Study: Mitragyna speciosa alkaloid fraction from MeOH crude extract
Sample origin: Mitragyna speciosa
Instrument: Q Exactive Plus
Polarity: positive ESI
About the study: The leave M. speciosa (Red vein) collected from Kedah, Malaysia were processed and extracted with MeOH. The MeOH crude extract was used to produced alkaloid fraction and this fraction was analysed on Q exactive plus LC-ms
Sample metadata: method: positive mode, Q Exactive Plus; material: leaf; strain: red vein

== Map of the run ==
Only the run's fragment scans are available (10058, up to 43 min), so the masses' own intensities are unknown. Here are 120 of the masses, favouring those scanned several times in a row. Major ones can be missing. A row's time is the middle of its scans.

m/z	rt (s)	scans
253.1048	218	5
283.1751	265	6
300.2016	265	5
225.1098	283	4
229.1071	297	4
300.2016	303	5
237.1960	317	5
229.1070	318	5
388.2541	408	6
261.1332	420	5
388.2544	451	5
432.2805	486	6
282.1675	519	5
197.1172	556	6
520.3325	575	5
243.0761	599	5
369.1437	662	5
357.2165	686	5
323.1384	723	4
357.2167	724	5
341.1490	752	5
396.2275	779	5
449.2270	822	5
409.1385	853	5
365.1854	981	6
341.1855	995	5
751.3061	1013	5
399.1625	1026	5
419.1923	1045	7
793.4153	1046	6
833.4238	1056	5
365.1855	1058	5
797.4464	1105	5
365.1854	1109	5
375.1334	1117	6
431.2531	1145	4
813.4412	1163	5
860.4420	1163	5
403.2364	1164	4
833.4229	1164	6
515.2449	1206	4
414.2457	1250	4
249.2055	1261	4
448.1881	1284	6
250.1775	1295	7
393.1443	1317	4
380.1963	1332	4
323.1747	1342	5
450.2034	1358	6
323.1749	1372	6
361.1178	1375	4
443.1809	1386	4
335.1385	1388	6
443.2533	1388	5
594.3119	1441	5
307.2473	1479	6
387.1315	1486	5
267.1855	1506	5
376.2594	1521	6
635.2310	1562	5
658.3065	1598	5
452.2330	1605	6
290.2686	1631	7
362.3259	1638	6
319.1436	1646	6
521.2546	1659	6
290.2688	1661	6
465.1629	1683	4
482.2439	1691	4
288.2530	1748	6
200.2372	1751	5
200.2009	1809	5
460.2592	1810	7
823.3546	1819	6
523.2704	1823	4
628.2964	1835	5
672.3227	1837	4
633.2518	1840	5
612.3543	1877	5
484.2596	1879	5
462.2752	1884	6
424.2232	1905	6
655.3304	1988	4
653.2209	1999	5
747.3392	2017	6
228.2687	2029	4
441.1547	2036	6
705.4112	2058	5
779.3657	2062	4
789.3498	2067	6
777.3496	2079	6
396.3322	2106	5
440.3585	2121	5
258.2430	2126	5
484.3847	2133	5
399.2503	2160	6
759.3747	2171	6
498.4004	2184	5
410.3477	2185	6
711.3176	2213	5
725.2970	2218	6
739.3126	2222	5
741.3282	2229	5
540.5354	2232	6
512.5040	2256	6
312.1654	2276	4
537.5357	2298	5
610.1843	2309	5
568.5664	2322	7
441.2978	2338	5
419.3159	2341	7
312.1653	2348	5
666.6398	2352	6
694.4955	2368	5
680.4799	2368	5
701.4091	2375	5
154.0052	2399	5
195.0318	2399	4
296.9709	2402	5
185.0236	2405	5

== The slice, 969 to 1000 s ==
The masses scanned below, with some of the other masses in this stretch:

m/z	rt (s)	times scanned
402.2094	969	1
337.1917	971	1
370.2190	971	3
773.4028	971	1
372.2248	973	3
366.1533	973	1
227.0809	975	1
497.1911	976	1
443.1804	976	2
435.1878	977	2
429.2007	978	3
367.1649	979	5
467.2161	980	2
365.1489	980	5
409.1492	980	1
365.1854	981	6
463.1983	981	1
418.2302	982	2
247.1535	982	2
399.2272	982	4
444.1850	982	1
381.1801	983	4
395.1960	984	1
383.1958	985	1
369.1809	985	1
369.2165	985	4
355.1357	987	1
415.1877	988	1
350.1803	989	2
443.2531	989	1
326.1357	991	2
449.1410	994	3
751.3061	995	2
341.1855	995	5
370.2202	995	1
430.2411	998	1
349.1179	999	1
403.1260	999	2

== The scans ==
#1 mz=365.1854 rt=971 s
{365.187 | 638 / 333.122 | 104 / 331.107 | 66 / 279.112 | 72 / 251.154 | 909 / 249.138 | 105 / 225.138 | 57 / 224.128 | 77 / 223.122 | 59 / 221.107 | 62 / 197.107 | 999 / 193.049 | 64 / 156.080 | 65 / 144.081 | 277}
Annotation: Ion C22H25N2O3+, likely [M+H]+ of C22H24N2O3; structure open. (p = 0.71).
Fragment ions: 365.187 = C22H25N2O3+ precursor; 279.112 = C17H15N2O2+ loss of C5H10O; 251.154 = C17H19N2+; 249.138 = C17H17N2+; 225.138 = C15H17N2+; 224.128 = C12H18NO3+; 223.122 = C15H15N2+; 221.107 = C15H13N2+; 197.107 = C13H13N2+; 156.080 = C11H10N+; 144.081 = C10H10N+

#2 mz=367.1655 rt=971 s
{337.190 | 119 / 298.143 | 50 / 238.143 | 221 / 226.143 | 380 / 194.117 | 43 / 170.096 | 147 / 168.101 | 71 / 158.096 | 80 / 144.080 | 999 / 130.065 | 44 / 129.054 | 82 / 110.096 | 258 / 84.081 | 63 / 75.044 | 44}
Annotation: Ion C21H23N2O4+, likely [M+H]+ of C21H22N2O4; structure open. (p = 0.94).
Fragment ions: 298.143 = C18H20NO3+ loss of C3H3NO; 194.117 = C11H16NO2+; 170.096 = C12H12N+; 168.101 = C9H14NO2+; 158.096 = C11H12N+; 144.080 = C10H10N+; 130.065 = C9H8N+; 129.054 = C6H9O3+; 110.096 = C7H12N+; 84.081 = C5H10N+; 75.044 = C3H7O2+

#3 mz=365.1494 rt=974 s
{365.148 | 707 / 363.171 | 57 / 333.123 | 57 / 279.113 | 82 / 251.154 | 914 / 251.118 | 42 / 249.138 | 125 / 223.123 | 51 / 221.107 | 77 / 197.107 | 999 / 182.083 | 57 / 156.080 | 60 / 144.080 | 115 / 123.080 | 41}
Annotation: Ion C21H21N2O4+, likely [M+H]+ of C21H20N2O4; structure open. (p = 0.83).
Fragment ions: 365.148 = C21H21N2O4+ precursor; 333.123 = C20H17N2O3+ loss of CH4O; 279.113 = C17H15N2O2+ loss of C4H6O2; 251.154 = C17H19N2+; 251.118 = C16H15N2O+; 249.138 = C17H17N2+; 223.123 = C15H15N2+; 221.107 = C15H13N2+; 197.107 = C13H13N2+; 156.080 = C11H10N+; 144.080 = C10H10N+; 123.080 = C8H11O+

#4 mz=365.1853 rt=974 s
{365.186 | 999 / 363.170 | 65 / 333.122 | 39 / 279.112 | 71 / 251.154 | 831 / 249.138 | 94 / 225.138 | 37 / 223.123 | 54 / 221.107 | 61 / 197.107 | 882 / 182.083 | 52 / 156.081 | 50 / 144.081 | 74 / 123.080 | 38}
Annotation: Ion C22H25N2O3+, likely [M+H]+ of C22H24N2O3; structure open. (p = 0.72).
Fragment ions: 365.186 = C22H25N2O3+ precursor; 279.112 = C17H15N2O2+ loss of C5H10O; 251.154 = C17H19N2+; 249.138 = C17H17N2+; 225.138 = C15H17N2+; 223.123 = C15H15N2+; 221.107 = C15H13N2+; 197.107 = C13H13N2+; 156.081 = C11H10N+; 144.081 = C10H10N+; 123.080 = C8H11O+

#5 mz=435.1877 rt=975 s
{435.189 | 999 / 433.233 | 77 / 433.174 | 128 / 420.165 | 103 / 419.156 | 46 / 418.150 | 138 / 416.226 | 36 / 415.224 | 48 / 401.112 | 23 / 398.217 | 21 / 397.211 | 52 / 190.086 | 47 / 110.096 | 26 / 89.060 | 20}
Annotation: Ion formula C23H28N2NaO5+; adduct and structure open. Another ion of the same compound would help confirm this.

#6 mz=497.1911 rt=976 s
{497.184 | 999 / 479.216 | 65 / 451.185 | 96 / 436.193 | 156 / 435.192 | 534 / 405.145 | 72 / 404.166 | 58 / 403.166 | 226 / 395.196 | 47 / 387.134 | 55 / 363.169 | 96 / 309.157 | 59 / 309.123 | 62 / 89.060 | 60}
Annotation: Losses from the precursor: CH2O2 to 451.185. Small ions: 89.060 C4H9O2+. No formula scored well. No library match.

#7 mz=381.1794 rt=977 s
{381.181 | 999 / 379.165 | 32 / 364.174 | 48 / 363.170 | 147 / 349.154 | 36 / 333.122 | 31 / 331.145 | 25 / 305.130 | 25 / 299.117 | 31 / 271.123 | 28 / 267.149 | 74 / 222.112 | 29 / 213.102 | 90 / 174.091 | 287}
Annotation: Ion C22H25N2O4+, likely [M+H]+ of C22H24N2O4; structure open. (p = 0.95).
Fragment ions: 381.181 = C22H25N2O4+ precursor; 363.170 = C22H23N2O3+ loss of H2O; 349.154 = C21H21N2O3+ loss of CH4O; 333.122 = C20H17N2O3+; 331.145 = C21H19N2O2+; 305.130 = C19H17N2O2+ loss of C3H8O2; 299.117 = C20H15N2O+; 271.123 = C19H15N2+; 267.149 = C17H19N2O+; 222.112 = C12H16NO3+; 213.102 = C13H13N2O+; 174.091 = C11H12NO+

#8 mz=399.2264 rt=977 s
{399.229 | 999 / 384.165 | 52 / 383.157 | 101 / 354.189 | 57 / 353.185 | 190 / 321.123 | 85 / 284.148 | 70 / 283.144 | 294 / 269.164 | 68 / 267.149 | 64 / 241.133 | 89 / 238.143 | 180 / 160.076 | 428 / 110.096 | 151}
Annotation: Ion C23H31N2O4+, likely [M+H]+ of C23H30N2O4; structure open. (p = 0.92). Class: Indolizidines. This scan alone may not settle the call.
Fragment ions: 399.229 = C23H31N2O4+ precursor; 353.185 = C21H25N2O3+ loss of C2H6O; 283.144 = C17H19N2O2+; 269.164 = C17H21N2O+; 267.149 = C17H19N2O+; 241.133 = C15H17N2O+; 238.143 = C13H20NO3+; 160.076 = C10H10NO+; 110.096 = C7H12N+

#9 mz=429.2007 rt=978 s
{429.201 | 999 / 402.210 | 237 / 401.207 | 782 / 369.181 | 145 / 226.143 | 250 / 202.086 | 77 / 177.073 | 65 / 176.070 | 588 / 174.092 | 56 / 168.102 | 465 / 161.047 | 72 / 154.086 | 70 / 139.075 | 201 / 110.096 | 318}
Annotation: Best ion formula, uncertain: C23H29N2O6+. (p = 0.53).
Fragment ions: 429.201 = C23H29N2O6+ precursor; 401.207 = C22H29N2O5+ loss of CO; 369.181 = C21H25N2O4+ loss of C2H4O2; 226.143 = C12H20NO3+; 202.086 = C12H12NO2+; 176.070 = C10H10NO2+; 174.092 = C11H12NO+; 168.102 = C9H14NO2+; 154.086 = C8H12NO2+; 139.075 = C8H11O2+; 110.096 = C7H12N+

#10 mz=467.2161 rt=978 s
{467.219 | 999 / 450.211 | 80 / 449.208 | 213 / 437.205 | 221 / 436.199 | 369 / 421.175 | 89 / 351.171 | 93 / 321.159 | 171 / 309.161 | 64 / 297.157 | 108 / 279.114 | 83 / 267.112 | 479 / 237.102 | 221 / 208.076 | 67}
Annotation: Best ion formula, uncertain: C24H32N2NaO6+. Another ion of the same compound would help confirm this. (p = 0.74).
Fragment ions: 467.219 = C24H32N2NaO6+ precursor; 437.205 = C23H30N2NaO5+ loss of CH2O; 436.199 = C23H29N2NaO5+•; 421.175 = C22H26N2NaO5+ loss of C2H6O; 351.171 = C21H23N2O3+; 297.157 = C16H22N2NaO2+; 279.114 = C17H15N2O2+; 267.112 = C16H15N2O2+; 237.102 = C15H13N2O+; 208.076 = C14H10NO+

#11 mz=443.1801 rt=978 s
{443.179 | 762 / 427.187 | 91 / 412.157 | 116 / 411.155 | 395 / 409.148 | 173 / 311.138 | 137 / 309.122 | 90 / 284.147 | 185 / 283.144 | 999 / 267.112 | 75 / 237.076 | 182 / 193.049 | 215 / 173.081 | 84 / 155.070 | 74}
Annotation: Ion C23H27N2O7+, likely [M+H]+ of C23H26N2O7; structure open. (p = 0.95).
Fragment ions: 443.179 = C23H27N2O7+ precursor; 411.155 = C22H23N2O6+ loss of CH4O; 311.138 = C18H19N2O3+; 309.122 = C18H17N2O3+; 283.144 = C17H19N2O2+; 267.112 = C16H15N2O2+; 237.076 = C12H13O5+; 193.049 = C10H9O4+; 173.081 = C8H13O4+; 155.070 = C8H11O3+

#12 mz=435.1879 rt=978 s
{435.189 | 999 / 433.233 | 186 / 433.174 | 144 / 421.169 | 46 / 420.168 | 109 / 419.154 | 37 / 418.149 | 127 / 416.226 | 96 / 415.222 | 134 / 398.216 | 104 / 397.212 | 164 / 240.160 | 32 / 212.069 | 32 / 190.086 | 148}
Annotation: Ion formula C23H28N2NaO5+; adduct and structure open. Another ion of the same compound would help confirm this.

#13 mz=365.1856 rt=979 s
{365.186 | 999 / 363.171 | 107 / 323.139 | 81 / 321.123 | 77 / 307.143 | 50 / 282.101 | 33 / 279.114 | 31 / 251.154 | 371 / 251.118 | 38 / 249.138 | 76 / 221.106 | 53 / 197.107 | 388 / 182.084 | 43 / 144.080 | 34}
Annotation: Ion C22H25N2O3+, likely [M+H]+ of C22H24N2O3; structure open. (p = 0.85).
Fragment ions: 365.186 = C22H25N2O3+ precursor; 323.139 = C19H19N2O3+ loss of C3H6; 321.123 = C19H17N2O3+ loss of C3H8; 307.143 = C19H19N2O2+ loss of C3H6O; 279.114 = C17H15N2O2+ loss of C5H10O; 251.154 = C17H19N2+; 251.118 = C16H15N2O+; 249.138 = C17H17N2+; 221.106 = C15H13N2+; 197.107 = C13H13N2+; 182.084 = C12H10N2+•; 144.080 = C10H10N+

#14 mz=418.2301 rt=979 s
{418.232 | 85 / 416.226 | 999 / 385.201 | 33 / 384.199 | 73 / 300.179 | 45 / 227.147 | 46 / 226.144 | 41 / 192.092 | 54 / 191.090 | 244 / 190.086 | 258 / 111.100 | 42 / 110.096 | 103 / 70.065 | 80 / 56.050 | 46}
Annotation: Small ions: 110.096 C7H12N+, 70.065 C4H8N+. No formula scored well. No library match.

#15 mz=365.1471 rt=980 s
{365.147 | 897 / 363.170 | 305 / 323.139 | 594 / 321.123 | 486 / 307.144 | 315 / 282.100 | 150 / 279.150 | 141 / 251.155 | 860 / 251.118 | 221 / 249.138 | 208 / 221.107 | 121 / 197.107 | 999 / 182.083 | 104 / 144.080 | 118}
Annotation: Best ion formula, uncertain: C21H21N2O4+. This scan alone may not settle the call. (p = 0.68).
Fragment ions: 365.147 = C21H21N2O4+ precursor; 323.139 = C19H19N2O3+ loss of C2H2O; 321.123 = C19H17N2O3+ loss of C2H4O; 307.144 = C19H19N2O2+ loss of C2H2O2; 282.100 = C16H14N2O3+•; 279.150 = C18H19N2O+ loss of C3H2O3; 251.155 = C17H19N2+; 251.118 = C16H15N2O+; 249.138 = C17H17N2+; 221.107 = C15H13N2+; 197.107 = C13H13N2+; 182.083 = C12H10N2+•; 144.080 = C10H10N+

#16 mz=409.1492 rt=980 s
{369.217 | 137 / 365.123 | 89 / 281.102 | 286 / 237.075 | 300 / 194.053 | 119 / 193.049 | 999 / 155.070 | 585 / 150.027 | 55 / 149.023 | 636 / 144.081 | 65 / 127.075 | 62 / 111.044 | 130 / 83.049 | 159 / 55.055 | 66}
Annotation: Appears at about the same time as scan 1, and the two masses fit one molecule, C22H24N2O3, as [M+H]+ there and [M+2Na-H]+ here. Without that clue: Small ions: 144.081 C10H10N+, 55.055 C4H7+. No formula scored well. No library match.

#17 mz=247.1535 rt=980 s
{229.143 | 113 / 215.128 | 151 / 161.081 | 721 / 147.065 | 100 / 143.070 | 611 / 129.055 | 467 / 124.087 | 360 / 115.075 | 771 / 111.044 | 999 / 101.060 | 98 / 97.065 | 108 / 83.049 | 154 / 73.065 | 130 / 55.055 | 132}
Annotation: Ion C12H23O5+, likely [M+H]+ of C12H22O5; structure open. (p = 0.99).
Fragment ions: 229.143 = C12H21O4+ loss of H2O; 215.128 = C11H19O4+ loss of CH4O; 161.081 = C7H13O4+ loss of C5H10O; 147.065 = C6H11O4+; 143.070 = C7H11O3+; 129.055 = C6H9O3+; 115.075 = C6H11O2+; 111.044 = C6H7O2+; 101.060 = C5H9O2+; 97.065 = C6H9O+; 83.049 = C5H7O+; 73.065 = C4H9O+; 55.055 = C4H7+

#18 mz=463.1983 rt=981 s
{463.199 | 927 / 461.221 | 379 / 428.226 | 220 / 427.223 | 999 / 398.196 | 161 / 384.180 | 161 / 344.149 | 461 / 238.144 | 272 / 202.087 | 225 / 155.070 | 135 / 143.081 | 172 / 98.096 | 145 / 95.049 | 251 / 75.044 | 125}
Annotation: Losses from the precursor: HCl to 427.223. Small ions: 143.081 C6H11N2O2+, 98.096 C6H12N+, 75.044 C3H7O2+. No formula scored well. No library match.

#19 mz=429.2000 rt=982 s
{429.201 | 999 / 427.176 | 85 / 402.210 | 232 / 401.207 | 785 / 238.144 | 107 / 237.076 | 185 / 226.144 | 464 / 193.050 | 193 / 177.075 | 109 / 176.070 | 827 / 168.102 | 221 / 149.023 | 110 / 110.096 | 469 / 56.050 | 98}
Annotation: Best ion formula, uncertain: C23H29N2O6+. (p = 0.53).
Fragment ions: 429.201 = C23H29N2O6+ precursor; 401.207 = C22H29N2O5+ loss of CO; 238.144 = C13H20NO3+; 237.076 = C12H13O5+; 226.144 = C12H20NO3+; 193.050 = C10H9O4+; 176.070 = C10H10NO2+; 168.102 = C9H14NO2+; 149.023 = C8H5O3+; 110.096 = C7H12N+; 56.050 = C3H6N+

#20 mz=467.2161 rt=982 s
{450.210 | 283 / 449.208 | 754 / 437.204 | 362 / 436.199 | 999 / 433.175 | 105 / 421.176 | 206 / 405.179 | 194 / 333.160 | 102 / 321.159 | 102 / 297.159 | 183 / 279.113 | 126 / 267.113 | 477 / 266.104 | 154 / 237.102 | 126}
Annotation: Losses from the precursor: C2H6O to 421.176, C6H10O4 to 321.159. No formula scored well. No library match.

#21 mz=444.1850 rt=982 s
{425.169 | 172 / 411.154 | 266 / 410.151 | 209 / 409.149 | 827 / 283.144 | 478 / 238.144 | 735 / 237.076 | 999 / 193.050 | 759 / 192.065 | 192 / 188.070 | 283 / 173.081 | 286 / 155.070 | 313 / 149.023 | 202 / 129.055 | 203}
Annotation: Ion C23H27N2O7+, likely [M+H]+ of C23H26N2O7; structure open. What was isolated is the M+1 isotope of that ion. (p = 0.79)

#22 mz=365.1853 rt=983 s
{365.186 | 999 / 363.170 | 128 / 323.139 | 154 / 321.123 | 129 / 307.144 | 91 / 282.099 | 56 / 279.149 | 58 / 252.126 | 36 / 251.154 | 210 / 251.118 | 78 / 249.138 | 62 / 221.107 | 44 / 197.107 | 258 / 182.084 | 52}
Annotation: Ion C22H25N2O3+, likely [M+H]+ of C22H24N2O3; structure open. (p = 0.85).
Fragment ions: 365.186 = C22H25N2O3+ precursor; 323.139 = C19H19N2O3+ loss of C3H6; 321.123 = C19H17N2O3+ loss of C3H8; 307.144 = C19H19N2O2+ loss of C3H6O; 282.099 = C16H14N2O3+•; 279.149 = C18H19N2O+ loss of C4H6O2; 252.126 = C16H16N2O+•; 251.154 = C17H19N2+; 251.118 = C16H15N2O+; 249.138 = C17H17N2+; 221.107 = C15H13N2+; 197.107 = C13H13N2+; 182.084 = C12H10N2+•

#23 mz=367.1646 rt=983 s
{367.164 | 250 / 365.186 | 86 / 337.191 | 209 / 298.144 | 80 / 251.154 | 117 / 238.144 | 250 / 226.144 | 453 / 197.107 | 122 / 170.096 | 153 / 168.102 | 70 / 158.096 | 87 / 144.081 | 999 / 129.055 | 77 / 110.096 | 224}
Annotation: Ion C21H23N2O4+, likely [M+H]+ of C21H22N2O4; structure open. (p = 0.94).
Fragment ions: 367.164 = C21H23N2O4+ precursor; 298.144 = C18H20NO3+ loss of C3H3NO; 251.154 = C17H19N2+; 197.107 = C13H13N2+; 170.096 = C12H12N+; 168.102 = C9H14NO2+; 158.096 = C11H12N+; 144.081 = C10H10N+; 129.055 = C6H9O3+; 110.096 = C7H12N+

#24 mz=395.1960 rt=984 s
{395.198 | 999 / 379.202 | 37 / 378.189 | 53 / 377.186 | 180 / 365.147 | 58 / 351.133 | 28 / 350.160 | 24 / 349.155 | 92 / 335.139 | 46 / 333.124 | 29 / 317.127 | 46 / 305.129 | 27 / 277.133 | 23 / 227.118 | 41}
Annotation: Ion C23H27N2O4+, likely [M+H]+ of C23H26N2O4; structure open. (p = 0.76).
Fragment ions: 395.198 = C23H27N2O4+ precursor; 377.186 = C23H25N2O3+ loss of H2O; 351.133 = C20H19N2O4+ loss of C3H8; 349.155 = C21H21N2O3+ loss of C2H6O; 335.139 = C20H19N2O3+ loss of C3H8O; 333.124 = C20H17N2O3+; 317.127 = C20H17N2O2+; 305.129 = C19H17N2O2+ loss of C4H10O2; 277.133 = C18H17N2O+; 227.118 = C14H15N2O+

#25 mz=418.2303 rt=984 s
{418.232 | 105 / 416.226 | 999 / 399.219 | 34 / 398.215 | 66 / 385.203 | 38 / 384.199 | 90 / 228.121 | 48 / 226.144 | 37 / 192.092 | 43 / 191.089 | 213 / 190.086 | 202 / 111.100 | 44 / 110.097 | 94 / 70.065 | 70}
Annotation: Small ions: 110.097 C7H12N+, 70.065 C4H8N+. No formula scored well. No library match.

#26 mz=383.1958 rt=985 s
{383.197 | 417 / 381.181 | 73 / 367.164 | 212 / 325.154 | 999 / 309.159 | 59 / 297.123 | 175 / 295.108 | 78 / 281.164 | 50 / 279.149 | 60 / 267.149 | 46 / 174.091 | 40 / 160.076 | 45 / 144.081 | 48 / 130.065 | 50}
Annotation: Best ion formula, uncertain: C22H27N2O4+. (p = 0.54).
Fragment ions: 383.197 = C22H27N2O4+ precursor; 367.164 = C21H23N2O4+ loss of CH4; 325.154 = C19H21N2O3+ loss of C3H6O; 309.159 = C19H21N2O2+ loss of C3H6O2; 297.123 = C17H17N2O3+ loss of C5H10O; 295.108 = C17H15N2O3+ loss of C5H12O; 281.164 = C18H21N2O+; 279.149 = C18H19N2O+; 267.149 = C17H19N2O+; 160.076 = C10H10NO+; 144.081 = C10H10N+; 130.065 = C9H8N+

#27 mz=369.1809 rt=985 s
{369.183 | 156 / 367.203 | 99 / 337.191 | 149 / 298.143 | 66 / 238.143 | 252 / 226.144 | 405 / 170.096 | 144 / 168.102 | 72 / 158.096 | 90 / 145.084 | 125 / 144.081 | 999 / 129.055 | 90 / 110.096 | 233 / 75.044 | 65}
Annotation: Ion C21H25N2O4+, likely [M+H]+ of C21H24N2O4; structure open. (p = 0.84).
Fragment ions: 369.183 = C21H25N2O4+ precursor; 298.143 = C18H20NO3+ loss of C3H5NO; 238.143 = C13H20NO3+; 226.144 = C12H20NO3+; 170.096 = C12H12N+; 168.102 = C9H14NO2+; 158.096 = C11H12N+; 144.081 = C10H10N+; 129.055 = C6H9O3+; 110.096 = C7H12N+; 75.044 = C3H7O2+

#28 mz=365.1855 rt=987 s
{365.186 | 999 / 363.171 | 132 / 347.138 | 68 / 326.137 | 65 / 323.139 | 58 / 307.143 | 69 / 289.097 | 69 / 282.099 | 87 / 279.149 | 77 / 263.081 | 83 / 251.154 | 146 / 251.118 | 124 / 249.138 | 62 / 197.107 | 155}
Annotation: Ion C22H25N2O3+, likely [M+H]+ of C22H24N2O3; structure open. This scan alone may not settle the call. (p = 0.79).
Fragment ions: 365.186 = C22H25N2O3+ precursor; 323.139 = C19H19N2O3+ loss of C3H6; 307.143 = C19H19N2O2+ loss of C3H6O; 282.099 = C16H14N2O3+•; 279.149 = C18H19N2O+ loss of C4H6O2; 263.081 = C16H11N2O2+; 251.154 = C17H19N2+; 251.118 = C16H15N2O+; 249.138 = C17H17N2+; 197.107 = C13H13N2+

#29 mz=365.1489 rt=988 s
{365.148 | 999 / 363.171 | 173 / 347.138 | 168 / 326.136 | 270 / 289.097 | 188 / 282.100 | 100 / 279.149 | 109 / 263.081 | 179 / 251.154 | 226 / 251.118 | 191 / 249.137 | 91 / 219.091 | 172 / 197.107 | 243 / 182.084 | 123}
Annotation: Best ion formula, uncertain: C21H21N2O4+. (p = 0.57).
Fragment ions: 365.148 = C21H21N2O4+ precursor; 347.138 = C21H19N2O3+ loss of H2O; 289.097 = C18H13N2O2+ loss of C3H8O2; 282.100 = C16H14N2O3+•; 279.149 = C18H19N2O+ loss of C3H2O3; 263.081 = C16H11N2O2+; 251.154 = C17H19N2+; 251.118 = C16H15N2O+; 249.137 = C17H17N2+; 219.091 = C15H11N2+; 197.107 = C13H13N2+; 182.084 = C12H10N2+•

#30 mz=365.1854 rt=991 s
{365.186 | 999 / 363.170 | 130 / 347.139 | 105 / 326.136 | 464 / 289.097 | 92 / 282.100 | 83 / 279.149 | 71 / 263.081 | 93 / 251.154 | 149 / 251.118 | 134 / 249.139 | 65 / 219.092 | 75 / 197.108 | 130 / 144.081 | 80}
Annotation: Ion C22H25N2O3+, likely [M+H]+ of C22H24N2O3; structure open. This scan alone may not settle the call. (p = 0.76).
Fragment ions: 365.186 = C22H25N2O3+ precursor; 282.100 = C16H14N2O3+•; 279.149 = C18H19N2O+ loss of C4H6O2; 263.081 = C16H11N2O2+; 251.154 = C17H19N2+; 251.118 = C16H15N2O+; 249.139 = C17H17N2+; 219.092 = C15H11N2+; 197.108 = C13H13N2+; 144.081 = C10H10N+

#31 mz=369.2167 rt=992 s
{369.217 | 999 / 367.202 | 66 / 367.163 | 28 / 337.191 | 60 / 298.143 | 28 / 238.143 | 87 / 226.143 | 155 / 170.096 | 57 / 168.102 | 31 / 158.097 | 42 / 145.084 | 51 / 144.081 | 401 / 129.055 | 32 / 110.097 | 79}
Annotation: [M+H]+ of C22H28N2O3. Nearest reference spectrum Hirsutine, CCC1CN2CCc3c([nH]c4ccccc34)C2CC1C(=COC)C(=O)OC; the fit is partial, so an isomer is as likely. Compound class: Alkaloids and derivatives > Corynanthean-type alkaloids.
Fragment ions: 369.217 = C22H29N2O3+ precursor; 337.191 = C21H25N2O2+ loss of CH4O; 298.143 = C18H20NO3+ loss of C4H9N; 238.143 = C13H20NO3+; 226.143 = C12H20NO3+; 170.096 = C12H12N+; 168.102 = C9H14NO2+; 158.097 = C11H12N+; 144.081 = C10H10N+; 129.055 = C6H9O3+; 110.097 = C7H12N+

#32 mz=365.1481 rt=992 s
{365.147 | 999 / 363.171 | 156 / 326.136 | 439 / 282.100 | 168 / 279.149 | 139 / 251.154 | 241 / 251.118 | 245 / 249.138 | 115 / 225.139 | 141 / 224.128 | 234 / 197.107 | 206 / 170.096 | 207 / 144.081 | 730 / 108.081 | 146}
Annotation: Losses from the precursor: C3H2O3 to 279.149, C2H8NO4P to 224.128. Small ions: 170.096 C12H12N+, 144.081 C10H10N+, 108.081 C7H10N+. No formula scored well. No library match.

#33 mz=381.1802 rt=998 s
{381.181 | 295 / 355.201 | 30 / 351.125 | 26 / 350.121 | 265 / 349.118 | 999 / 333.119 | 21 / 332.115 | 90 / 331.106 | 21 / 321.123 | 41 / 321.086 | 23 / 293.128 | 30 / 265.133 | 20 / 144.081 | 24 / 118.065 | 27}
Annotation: Best ion formula, uncertain: C22H25N2O4+. May be an in-source fragment. Some main peaks are unassigned, so the spectrum may be mixed.

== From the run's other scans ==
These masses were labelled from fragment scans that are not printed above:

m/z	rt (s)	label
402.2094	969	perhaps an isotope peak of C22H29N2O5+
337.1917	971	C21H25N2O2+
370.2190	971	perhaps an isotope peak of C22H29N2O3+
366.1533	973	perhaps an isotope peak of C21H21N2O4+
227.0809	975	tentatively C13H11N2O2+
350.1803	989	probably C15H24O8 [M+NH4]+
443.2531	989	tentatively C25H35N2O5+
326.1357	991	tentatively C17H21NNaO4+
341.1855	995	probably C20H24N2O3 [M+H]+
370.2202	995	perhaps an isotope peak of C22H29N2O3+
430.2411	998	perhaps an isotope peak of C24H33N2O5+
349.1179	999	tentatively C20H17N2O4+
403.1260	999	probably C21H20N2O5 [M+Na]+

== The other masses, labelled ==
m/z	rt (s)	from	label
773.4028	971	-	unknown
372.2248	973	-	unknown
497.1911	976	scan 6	unknown
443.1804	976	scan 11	probably C23H26N2O7 [M+H]+
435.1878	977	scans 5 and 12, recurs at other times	probably C23H28N2NaO5+ (perhaps background, or a peak's tail)
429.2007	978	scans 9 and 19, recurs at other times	tentatively C23H29N2O6+ (perhaps background, or a peak's tail)
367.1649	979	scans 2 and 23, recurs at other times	probably C21H22N2O4 [M+H]+ (perhaps background, or a peak's tail)
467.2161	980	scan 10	tentatively C24H32N2NaO6+
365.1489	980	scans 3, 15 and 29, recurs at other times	probably C21H20N2O4 [M+H]+ (perhaps background, or a peak's tail)
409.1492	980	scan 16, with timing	probably [M+2Na-H]+ of the molecule that gives 365.1854 (C22H24N2O3)
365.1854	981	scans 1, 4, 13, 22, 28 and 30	probably C22H24N2O3 [M+H]+
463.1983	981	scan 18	unknown
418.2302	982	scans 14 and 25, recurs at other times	unknown (perhaps background, or a peak's tail)
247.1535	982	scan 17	probably C12H22O5 [M+H]+
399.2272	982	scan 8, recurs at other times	probably C23H30N2O4 [M+H]+ (perhaps background, or a peak's tail)
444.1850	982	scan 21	perhaps an isotope peak of C23H27N2O7+
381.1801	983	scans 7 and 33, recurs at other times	probably C22H24N2O4 [M+H]+ (perhaps background, or a peak's tail)
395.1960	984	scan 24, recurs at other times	probably C23H26N2O4 [M+H]+ (perhaps background, or a peak's tail)
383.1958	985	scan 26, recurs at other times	tentatively C22H27N2O4+ (perhaps background, or a peak's tail)
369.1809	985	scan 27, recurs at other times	probably C21H24N2O4 [M+H]+ (perhaps background, or a peak's tail)
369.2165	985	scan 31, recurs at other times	tentatively Hirsutine or an isomer, C22H28N2O3 [M+H]+ (perhaps background, or a peak's tail)
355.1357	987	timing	probably [M+Na]+ of the molecule that gives 350.1803 (C15H24O8)
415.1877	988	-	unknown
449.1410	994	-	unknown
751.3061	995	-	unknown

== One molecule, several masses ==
- At 981 s, 2 masses probably come from one molecule, C22H24N2O3: 365.1854 [M+H]+ and 409.1492 [M+2Na-H]+.
- At 989 s, 2 masses probably come from one molecule, C15H24O8: 350.1803 [M+NH4]+ and 355.1357 [M+Na]+.